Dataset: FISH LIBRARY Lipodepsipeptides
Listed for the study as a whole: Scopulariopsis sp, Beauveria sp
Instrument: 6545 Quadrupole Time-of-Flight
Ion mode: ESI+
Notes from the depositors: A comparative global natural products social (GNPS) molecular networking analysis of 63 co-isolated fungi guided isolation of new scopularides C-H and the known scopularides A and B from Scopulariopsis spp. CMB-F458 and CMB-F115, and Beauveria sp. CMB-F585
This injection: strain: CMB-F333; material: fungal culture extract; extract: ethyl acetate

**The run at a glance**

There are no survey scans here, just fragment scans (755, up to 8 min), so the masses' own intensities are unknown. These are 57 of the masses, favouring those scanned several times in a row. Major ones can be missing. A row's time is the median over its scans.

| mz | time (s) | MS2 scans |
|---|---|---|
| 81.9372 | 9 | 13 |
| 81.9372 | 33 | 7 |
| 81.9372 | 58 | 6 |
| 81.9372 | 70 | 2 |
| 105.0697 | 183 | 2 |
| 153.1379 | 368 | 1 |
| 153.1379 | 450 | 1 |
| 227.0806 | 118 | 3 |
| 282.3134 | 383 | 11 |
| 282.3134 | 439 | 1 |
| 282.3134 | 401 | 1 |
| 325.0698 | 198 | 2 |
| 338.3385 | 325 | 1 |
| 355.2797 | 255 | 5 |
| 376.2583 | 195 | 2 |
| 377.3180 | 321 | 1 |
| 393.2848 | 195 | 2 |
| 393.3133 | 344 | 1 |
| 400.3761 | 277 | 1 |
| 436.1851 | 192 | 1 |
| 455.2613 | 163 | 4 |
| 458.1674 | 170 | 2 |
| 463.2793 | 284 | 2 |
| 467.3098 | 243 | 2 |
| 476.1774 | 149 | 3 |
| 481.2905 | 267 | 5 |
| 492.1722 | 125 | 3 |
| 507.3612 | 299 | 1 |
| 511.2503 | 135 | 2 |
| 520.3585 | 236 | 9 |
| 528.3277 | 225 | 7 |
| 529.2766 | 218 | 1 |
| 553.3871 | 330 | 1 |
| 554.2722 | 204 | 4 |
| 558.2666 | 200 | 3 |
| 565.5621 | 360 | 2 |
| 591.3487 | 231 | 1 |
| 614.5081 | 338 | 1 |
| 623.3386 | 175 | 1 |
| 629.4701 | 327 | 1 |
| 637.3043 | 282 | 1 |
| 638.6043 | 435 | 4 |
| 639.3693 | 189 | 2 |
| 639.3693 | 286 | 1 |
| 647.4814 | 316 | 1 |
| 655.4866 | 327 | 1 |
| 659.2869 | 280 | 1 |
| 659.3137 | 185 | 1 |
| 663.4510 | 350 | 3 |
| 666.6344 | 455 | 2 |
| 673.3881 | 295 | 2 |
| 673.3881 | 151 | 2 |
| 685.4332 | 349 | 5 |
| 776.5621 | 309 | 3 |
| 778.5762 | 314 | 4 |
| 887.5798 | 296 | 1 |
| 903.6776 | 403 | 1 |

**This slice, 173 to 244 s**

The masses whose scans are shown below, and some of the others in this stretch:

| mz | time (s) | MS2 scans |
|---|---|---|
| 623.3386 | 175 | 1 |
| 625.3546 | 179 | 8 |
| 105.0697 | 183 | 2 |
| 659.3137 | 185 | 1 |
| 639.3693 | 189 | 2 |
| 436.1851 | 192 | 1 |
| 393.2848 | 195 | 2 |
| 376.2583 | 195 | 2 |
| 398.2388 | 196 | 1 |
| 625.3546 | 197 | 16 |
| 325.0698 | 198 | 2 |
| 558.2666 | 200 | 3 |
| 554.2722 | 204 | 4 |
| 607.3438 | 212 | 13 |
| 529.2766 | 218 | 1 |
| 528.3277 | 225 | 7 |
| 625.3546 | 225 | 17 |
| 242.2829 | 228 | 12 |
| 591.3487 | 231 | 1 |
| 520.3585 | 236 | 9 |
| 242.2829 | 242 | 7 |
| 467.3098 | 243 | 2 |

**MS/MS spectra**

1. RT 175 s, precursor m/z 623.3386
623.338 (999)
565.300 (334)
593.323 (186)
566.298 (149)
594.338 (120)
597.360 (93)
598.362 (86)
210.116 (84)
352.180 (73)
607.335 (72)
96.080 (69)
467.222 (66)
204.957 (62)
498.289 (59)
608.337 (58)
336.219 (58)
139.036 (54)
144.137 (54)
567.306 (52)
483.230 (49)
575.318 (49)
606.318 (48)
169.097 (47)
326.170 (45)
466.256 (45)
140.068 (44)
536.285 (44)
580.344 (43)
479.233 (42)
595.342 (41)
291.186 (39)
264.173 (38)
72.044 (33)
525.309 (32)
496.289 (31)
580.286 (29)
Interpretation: Neutral losses: NH3 to 606.318. Low-mass fragments fit 72.044 C3H6NO+. No formula scored well. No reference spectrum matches.

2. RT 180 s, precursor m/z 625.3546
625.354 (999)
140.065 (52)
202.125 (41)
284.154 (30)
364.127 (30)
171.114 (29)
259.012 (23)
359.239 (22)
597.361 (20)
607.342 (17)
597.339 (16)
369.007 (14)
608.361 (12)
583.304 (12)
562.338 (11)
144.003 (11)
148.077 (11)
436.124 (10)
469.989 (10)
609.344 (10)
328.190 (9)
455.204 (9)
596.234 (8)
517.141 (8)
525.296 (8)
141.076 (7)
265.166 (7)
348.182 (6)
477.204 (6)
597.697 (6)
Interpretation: Best formula C40H46F2N2O2 as [M+H]+; not identified further.
Peak formulas, by exact mass: 625.354 C40H47F2N2O2+ precursor | 607.342 C40H45F2N2O+ loss of H2O | 597.361 C39H47F2N2O+ loss of CO | 583.304 C37H41F2N2O2+ loss of C3H6 | 202.125 C10H17FNO2+ | 171.114 C8H15N2O2+

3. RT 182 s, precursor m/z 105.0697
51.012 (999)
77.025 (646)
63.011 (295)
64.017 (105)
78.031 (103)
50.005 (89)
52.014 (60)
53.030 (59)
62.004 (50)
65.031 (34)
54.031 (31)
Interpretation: Tentative composition C8H9+. Much of the strong signal is not assigned to this ion.

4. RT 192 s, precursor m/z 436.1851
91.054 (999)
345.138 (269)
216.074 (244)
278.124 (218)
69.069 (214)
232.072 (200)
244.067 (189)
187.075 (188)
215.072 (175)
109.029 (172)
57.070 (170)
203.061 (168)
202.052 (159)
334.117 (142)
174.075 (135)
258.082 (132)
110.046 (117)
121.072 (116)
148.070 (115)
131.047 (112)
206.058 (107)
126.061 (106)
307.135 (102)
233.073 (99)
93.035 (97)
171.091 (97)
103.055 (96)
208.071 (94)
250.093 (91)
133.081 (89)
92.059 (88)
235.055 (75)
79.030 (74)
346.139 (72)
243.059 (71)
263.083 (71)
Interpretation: Low-mass fragments fit 69.069 C5H9+, 57.070 C4H9+. No formula scored well. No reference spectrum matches.

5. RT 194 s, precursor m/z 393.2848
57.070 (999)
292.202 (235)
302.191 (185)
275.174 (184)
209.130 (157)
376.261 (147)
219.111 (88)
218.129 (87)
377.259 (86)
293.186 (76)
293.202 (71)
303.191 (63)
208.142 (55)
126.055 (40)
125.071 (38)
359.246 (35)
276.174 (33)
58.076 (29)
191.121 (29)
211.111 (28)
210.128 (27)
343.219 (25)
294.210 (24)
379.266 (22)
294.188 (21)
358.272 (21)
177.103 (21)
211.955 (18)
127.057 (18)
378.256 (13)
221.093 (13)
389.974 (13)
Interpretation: Tentatively CC(C)(C)C(=O)Nc1cc(NC(=O)C(C)(C)C)cc(NC(=O)C(C)(C)C)c1 (C21H33N3O3, [M+NH4]+). Confidence 0.70.
Candidates for C21H33N3O3 [M+NH4]+, with the chance of each: CC(C)(C)C(=O)Nc1cc(NC(=O)C(C)(C)C)cc(NC(=O)C(C)(C)C)c1: 70% | CC(C)(C)C(=O)Nc1cccc(NC(=O)C(C)(C)C)c1NC(=O)C(C)(C)C: 4% | none of these: 26%
Peak formulas, by exact mass: 376.261 C21H34N3O3+ loss of NH3 | 293.186 C16H25N2O3+ | 292.202 C16H26N3O2+ | 275.174 C16H23N2O2+ | 219.111 C12H15N2O2+ | 208.142 C11H18N3O+ | 126.055 C6H8NO2+ | 57.070 C4H9+

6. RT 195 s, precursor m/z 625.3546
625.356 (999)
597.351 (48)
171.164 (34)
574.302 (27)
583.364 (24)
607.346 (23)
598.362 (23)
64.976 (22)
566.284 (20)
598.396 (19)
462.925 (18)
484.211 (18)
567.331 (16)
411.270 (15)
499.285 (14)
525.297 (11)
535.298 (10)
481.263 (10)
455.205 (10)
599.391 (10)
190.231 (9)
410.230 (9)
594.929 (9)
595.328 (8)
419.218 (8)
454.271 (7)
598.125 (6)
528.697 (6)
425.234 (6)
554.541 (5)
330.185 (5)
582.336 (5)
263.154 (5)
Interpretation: Neutral losses: H2O to 607.346, C3H9N to 566.284. No formula scored well. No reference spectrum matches.

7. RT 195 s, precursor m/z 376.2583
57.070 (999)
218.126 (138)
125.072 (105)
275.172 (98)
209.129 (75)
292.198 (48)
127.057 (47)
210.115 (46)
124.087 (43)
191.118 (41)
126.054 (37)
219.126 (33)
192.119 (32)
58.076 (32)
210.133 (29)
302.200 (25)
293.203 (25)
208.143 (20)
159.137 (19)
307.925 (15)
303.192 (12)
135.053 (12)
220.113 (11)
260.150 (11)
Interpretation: Comes out with scan 5, and together they fit one molecule, C21H33N3O3, as [M+NH4]+ there and [M+H]+ here. Tentatively CC(C)(C)C(=O)Nc1cc(NC(=O)C(C)(C)C)cc(NC(=O)C(C)(C)C)c1 (C21H33N3O3, [M+H]+). Confidence 0.63.
Candidates for C21H33N3O3 [M+H]+, with the chance of each: CC(C)(C)C(=O)Nc1cc(NC(=O)C(C)(C)C)cc(NC(=O)C(C)(C)C)c1: 63% | CC(C)CC(=O)Nc1cc(NC(=O)C(C)(C)C)cc(NC(=O)C(C)(C)C)c1: 7% | CC(C)(C)C(=O)Nc1cccc(NC(=O)C(C)(C)C)c1NC(=O)C(C)(C)C: 3% | CC(C)(C)C(=O)Nc1ccc(NC(=O)C(C)(C)C)c(NC(=O)C(C)(C)C)c1: 3% | none of these: 24%
Peak formulas, by exact mass: 292.198 C16H26N3O2+ loss of C5H8O | 275.172 C16H23N2O2+ | 218.126 C12H16N3O+ | 209.129 C11H17N2O2+ | 191.118 C11H15N2O+ | 125.072 C6H9N2O+ | 124.087 C6H10N3+ | 57.070 C4H9+

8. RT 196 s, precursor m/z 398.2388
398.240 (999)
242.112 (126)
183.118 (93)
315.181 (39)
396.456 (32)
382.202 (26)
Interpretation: Tentatively CC(C)(C)C(=O)Nc1cc(NC(=O)C(C)(C)C)cc(NC(=O)C(C)(C)C)c1 (C21H33N3O3, [M+Na]+). Another ion of the same compound would help confirm this. Confidence 0.61.
Peak formulas, by exact mass: 398.240 C21H33N3NaO3+ precursor | 242.112 C13H17NNaO2+ | 183.118 C14H15+

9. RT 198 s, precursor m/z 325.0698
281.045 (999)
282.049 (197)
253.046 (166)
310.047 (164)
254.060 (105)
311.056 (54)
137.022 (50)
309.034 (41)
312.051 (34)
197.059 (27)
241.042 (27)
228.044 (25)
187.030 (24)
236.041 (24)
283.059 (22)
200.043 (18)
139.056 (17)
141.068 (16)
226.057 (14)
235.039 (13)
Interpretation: Sterigmatocystin, C18H12O6, [M+H]+, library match (level 2). SMILES COc1cc2c(c3oc4cccc(O)c4c(=O)c13)C1C=COC1O2. (Phenylpropanoids and polyketides > Sterigmatocystins).
Peak formulas, by exact mass: 281.045 C16H9O5+ loss of C2H4O | 253.046 C15H9O4+ loss of C3H4O2

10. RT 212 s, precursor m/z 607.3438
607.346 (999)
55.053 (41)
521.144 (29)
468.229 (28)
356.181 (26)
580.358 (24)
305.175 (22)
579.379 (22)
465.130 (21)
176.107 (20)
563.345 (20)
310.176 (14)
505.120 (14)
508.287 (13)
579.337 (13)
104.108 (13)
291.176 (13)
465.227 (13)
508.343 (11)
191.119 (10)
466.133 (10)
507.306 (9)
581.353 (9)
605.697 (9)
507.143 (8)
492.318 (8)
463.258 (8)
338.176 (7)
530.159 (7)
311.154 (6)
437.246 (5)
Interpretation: Low-mass fragments fit 104.108 C5H14NO+, 55.053 C4H7+. Commonly read as 104.108 (choline), though other structures fit. No formula scored well. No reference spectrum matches.

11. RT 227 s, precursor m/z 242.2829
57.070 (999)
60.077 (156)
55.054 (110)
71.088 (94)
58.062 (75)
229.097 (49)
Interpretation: Ion formula C16H36N+; adduct and structure open. Confidence 1.00. Class: Organonitrogen compounds.
Peak formulas, by exact mass: 57.070 C4H9+ | 55.054 C4H7+

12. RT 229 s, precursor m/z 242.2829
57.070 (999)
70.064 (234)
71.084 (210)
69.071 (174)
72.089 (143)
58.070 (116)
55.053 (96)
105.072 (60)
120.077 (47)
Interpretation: Ion formula C16H36N+; adduct and structure open. Confidence 1.00. Class: Organonitrogen compounds.
Peak formulas, by exact mass: 71.084 C5H11+ | 69.071 C5H9+ | 57.070 C4H9+ | 55.053 C4H7+

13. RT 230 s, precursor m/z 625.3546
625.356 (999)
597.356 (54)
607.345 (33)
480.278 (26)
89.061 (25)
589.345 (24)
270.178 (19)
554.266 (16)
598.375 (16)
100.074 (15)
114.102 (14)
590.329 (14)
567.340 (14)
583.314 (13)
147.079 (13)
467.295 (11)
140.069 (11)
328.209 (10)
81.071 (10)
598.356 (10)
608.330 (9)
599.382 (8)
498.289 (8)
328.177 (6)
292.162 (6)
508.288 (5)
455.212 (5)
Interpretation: Formula only (level 4): C38H45FN4O3, [M+H]+.
Peak formulas, by exact mass: 625.356 C38H46FN4O3+ precursor | 608.330 C38H43FN3O3+ loss of NH3 | 607.345 C38H44FN4O2+ loss of H2O | 597.356 C37H46FN4O2+ loss of CO | 589.345 C38H45N4O2+ loss of HFO | 567.340 C37H44FN2O2+ loss of CH2N2O | 480.278 C32H35FN3+ | 455.212 C29H28FN2O2+ | 328.209 C21H27FNO+ | 292.162 C15H22N3O3+ | 270.178 C13H24N3O3+ | 114.102 C5H12N3+ | 81.071 C6H9+

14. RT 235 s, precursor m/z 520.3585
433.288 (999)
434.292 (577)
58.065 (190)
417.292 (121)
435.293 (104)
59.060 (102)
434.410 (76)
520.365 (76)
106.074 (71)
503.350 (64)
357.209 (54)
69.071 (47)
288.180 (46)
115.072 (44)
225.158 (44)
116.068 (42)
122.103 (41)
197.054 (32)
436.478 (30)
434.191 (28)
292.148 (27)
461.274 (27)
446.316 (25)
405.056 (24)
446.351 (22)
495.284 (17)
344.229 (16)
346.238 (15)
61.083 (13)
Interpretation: Low-mass fragments fit 59.060 C2H7N2+, 58.065 C3H8N+. No formula scored well. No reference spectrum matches.

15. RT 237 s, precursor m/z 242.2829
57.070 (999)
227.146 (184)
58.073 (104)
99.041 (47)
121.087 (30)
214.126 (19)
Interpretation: Ion formula C16H36N+; adduct and structure open. Confidence 0.99. Class: Organonitrogen compounds.
Peak formulas, by exact mass: 57.070 C4H9+

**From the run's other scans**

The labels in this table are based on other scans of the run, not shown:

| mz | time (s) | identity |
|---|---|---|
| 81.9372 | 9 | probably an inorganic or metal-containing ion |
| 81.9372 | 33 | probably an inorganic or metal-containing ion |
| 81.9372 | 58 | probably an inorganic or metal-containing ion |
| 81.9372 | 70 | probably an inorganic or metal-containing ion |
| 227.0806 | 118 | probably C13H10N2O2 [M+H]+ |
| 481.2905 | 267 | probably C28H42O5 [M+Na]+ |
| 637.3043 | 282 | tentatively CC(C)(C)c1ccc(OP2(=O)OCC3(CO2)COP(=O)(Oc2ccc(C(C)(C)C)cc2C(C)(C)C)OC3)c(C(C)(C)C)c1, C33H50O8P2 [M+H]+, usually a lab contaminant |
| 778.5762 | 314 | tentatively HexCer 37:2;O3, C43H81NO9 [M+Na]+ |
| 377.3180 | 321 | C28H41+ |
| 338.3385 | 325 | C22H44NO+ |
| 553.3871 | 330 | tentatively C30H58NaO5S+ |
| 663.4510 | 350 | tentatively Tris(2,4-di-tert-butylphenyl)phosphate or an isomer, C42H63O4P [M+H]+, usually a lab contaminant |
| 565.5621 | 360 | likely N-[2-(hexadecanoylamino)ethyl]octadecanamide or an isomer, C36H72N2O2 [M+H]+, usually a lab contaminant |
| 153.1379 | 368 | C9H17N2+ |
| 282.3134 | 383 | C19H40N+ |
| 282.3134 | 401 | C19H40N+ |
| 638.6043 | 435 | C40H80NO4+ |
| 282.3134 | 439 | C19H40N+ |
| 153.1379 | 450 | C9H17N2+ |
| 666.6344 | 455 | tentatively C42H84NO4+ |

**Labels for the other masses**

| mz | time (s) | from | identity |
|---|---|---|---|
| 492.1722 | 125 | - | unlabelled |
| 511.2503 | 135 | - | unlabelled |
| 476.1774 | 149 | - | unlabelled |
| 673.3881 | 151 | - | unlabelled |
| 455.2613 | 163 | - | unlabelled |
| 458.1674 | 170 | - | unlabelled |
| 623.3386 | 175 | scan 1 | unlabelled |
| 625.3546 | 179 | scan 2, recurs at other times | probably C40H46F2N2O2 [M+H]+ (perhaps background, or a peak's tail) |
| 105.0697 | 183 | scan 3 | tentatively C8H9+ (the spectrum may be mixed) |
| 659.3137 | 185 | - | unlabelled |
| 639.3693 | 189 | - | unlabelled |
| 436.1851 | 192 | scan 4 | unlabelled |
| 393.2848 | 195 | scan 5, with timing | probably [M+NH4]+ of the molecule that gives 376.2583 (C21H33N3O3), usually a lab contaminant |
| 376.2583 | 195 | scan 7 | tentatively CC(C)(C)C(=O)Nc1cc(NC(=O)C(C)(C)C)cc(NC(=O)C(C)(C)C)c1, C21H33N3O3 [M+H]+, usually a lab contaminant |
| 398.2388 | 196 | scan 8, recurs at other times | tentatively CC(C)(C)C(=O)Nc1cc(NC(=O)C(C)(C)C)cc(NC(=O)C(C)(C)C)c1, C21H33N3O3 [M+Na]+, usually a lab contaminant (perhaps background, or a peak's tail) |
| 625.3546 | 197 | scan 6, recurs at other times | unlabelled (perhaps background, or a peak's tail) |
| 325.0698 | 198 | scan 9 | putatively Sterigmatocystin, C18H12O6 [M+H]+ |
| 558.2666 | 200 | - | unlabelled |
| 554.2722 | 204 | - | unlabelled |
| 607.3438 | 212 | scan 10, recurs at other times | unlabelled (perhaps background, or a peak's tail) |
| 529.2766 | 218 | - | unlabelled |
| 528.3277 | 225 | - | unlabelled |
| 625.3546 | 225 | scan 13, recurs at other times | probably C38H45FN4O3 [M+H]+ (perhaps background, or a peak's tail) |
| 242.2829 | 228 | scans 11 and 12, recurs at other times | C16H36N+ (perhaps background, or a peak's tail) |
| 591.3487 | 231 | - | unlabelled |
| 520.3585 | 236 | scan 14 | unlabelled |
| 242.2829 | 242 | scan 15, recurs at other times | C16H36N+ (perhaps background, or a peak's tail) |
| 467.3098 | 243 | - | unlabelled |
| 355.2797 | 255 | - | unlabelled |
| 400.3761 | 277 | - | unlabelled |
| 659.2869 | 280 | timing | probably [M+Na]+ of the molecule that gives 637.3043 (C33H50O8P2), usually a lab contaminant |
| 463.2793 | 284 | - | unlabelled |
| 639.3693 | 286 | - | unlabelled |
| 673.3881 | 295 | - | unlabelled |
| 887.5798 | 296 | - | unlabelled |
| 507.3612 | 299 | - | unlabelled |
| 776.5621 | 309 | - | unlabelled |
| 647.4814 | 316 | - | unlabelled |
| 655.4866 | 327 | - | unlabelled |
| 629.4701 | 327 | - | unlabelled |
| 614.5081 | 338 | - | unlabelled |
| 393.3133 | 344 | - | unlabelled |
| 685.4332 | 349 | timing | probably [M+Na]+ of the molecule that gives 663.4510 (tentatively Tris(2,4-di-tert-butylphenyl)phosphate or an isomer), usually a lab contaminant |
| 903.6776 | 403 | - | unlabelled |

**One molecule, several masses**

- At 195 s, 2 masses probably come from one molecule, tentatively CC(C)(C)C(=O)Nc1cc(NC(=O)C(C)(C)C)cc(NC(=O)C(C)(C)C)c1 (C21H33N3O3), usually a lab contaminant: 376.2583 [M+H]+ and 393.2848 [M+NH4]+.
- At 282 s, 2 masses probably come from one molecule, tentatively CC(C)(C)c1ccc(OP2(=O)OCC3(CO2)COP(=O)(Oc2ccc(C(C)(C)C)cc2C(C)(C)C)OC3)c(C(C)(C)C)c1 (C33H50O8P2), usually a lab contaminant: 637.3043 [M+H]+ and 659.2869 [M+Na]+.
- At 350 s, 2 masses probably come from one molecule, tentatively Tris(2,4-di-tert-butylphenyl)phosphate or an isomer (C42H63O4P), usually a lab contaminant: 663.4510 [M+H]+ and 685.4332 [M+Na]+.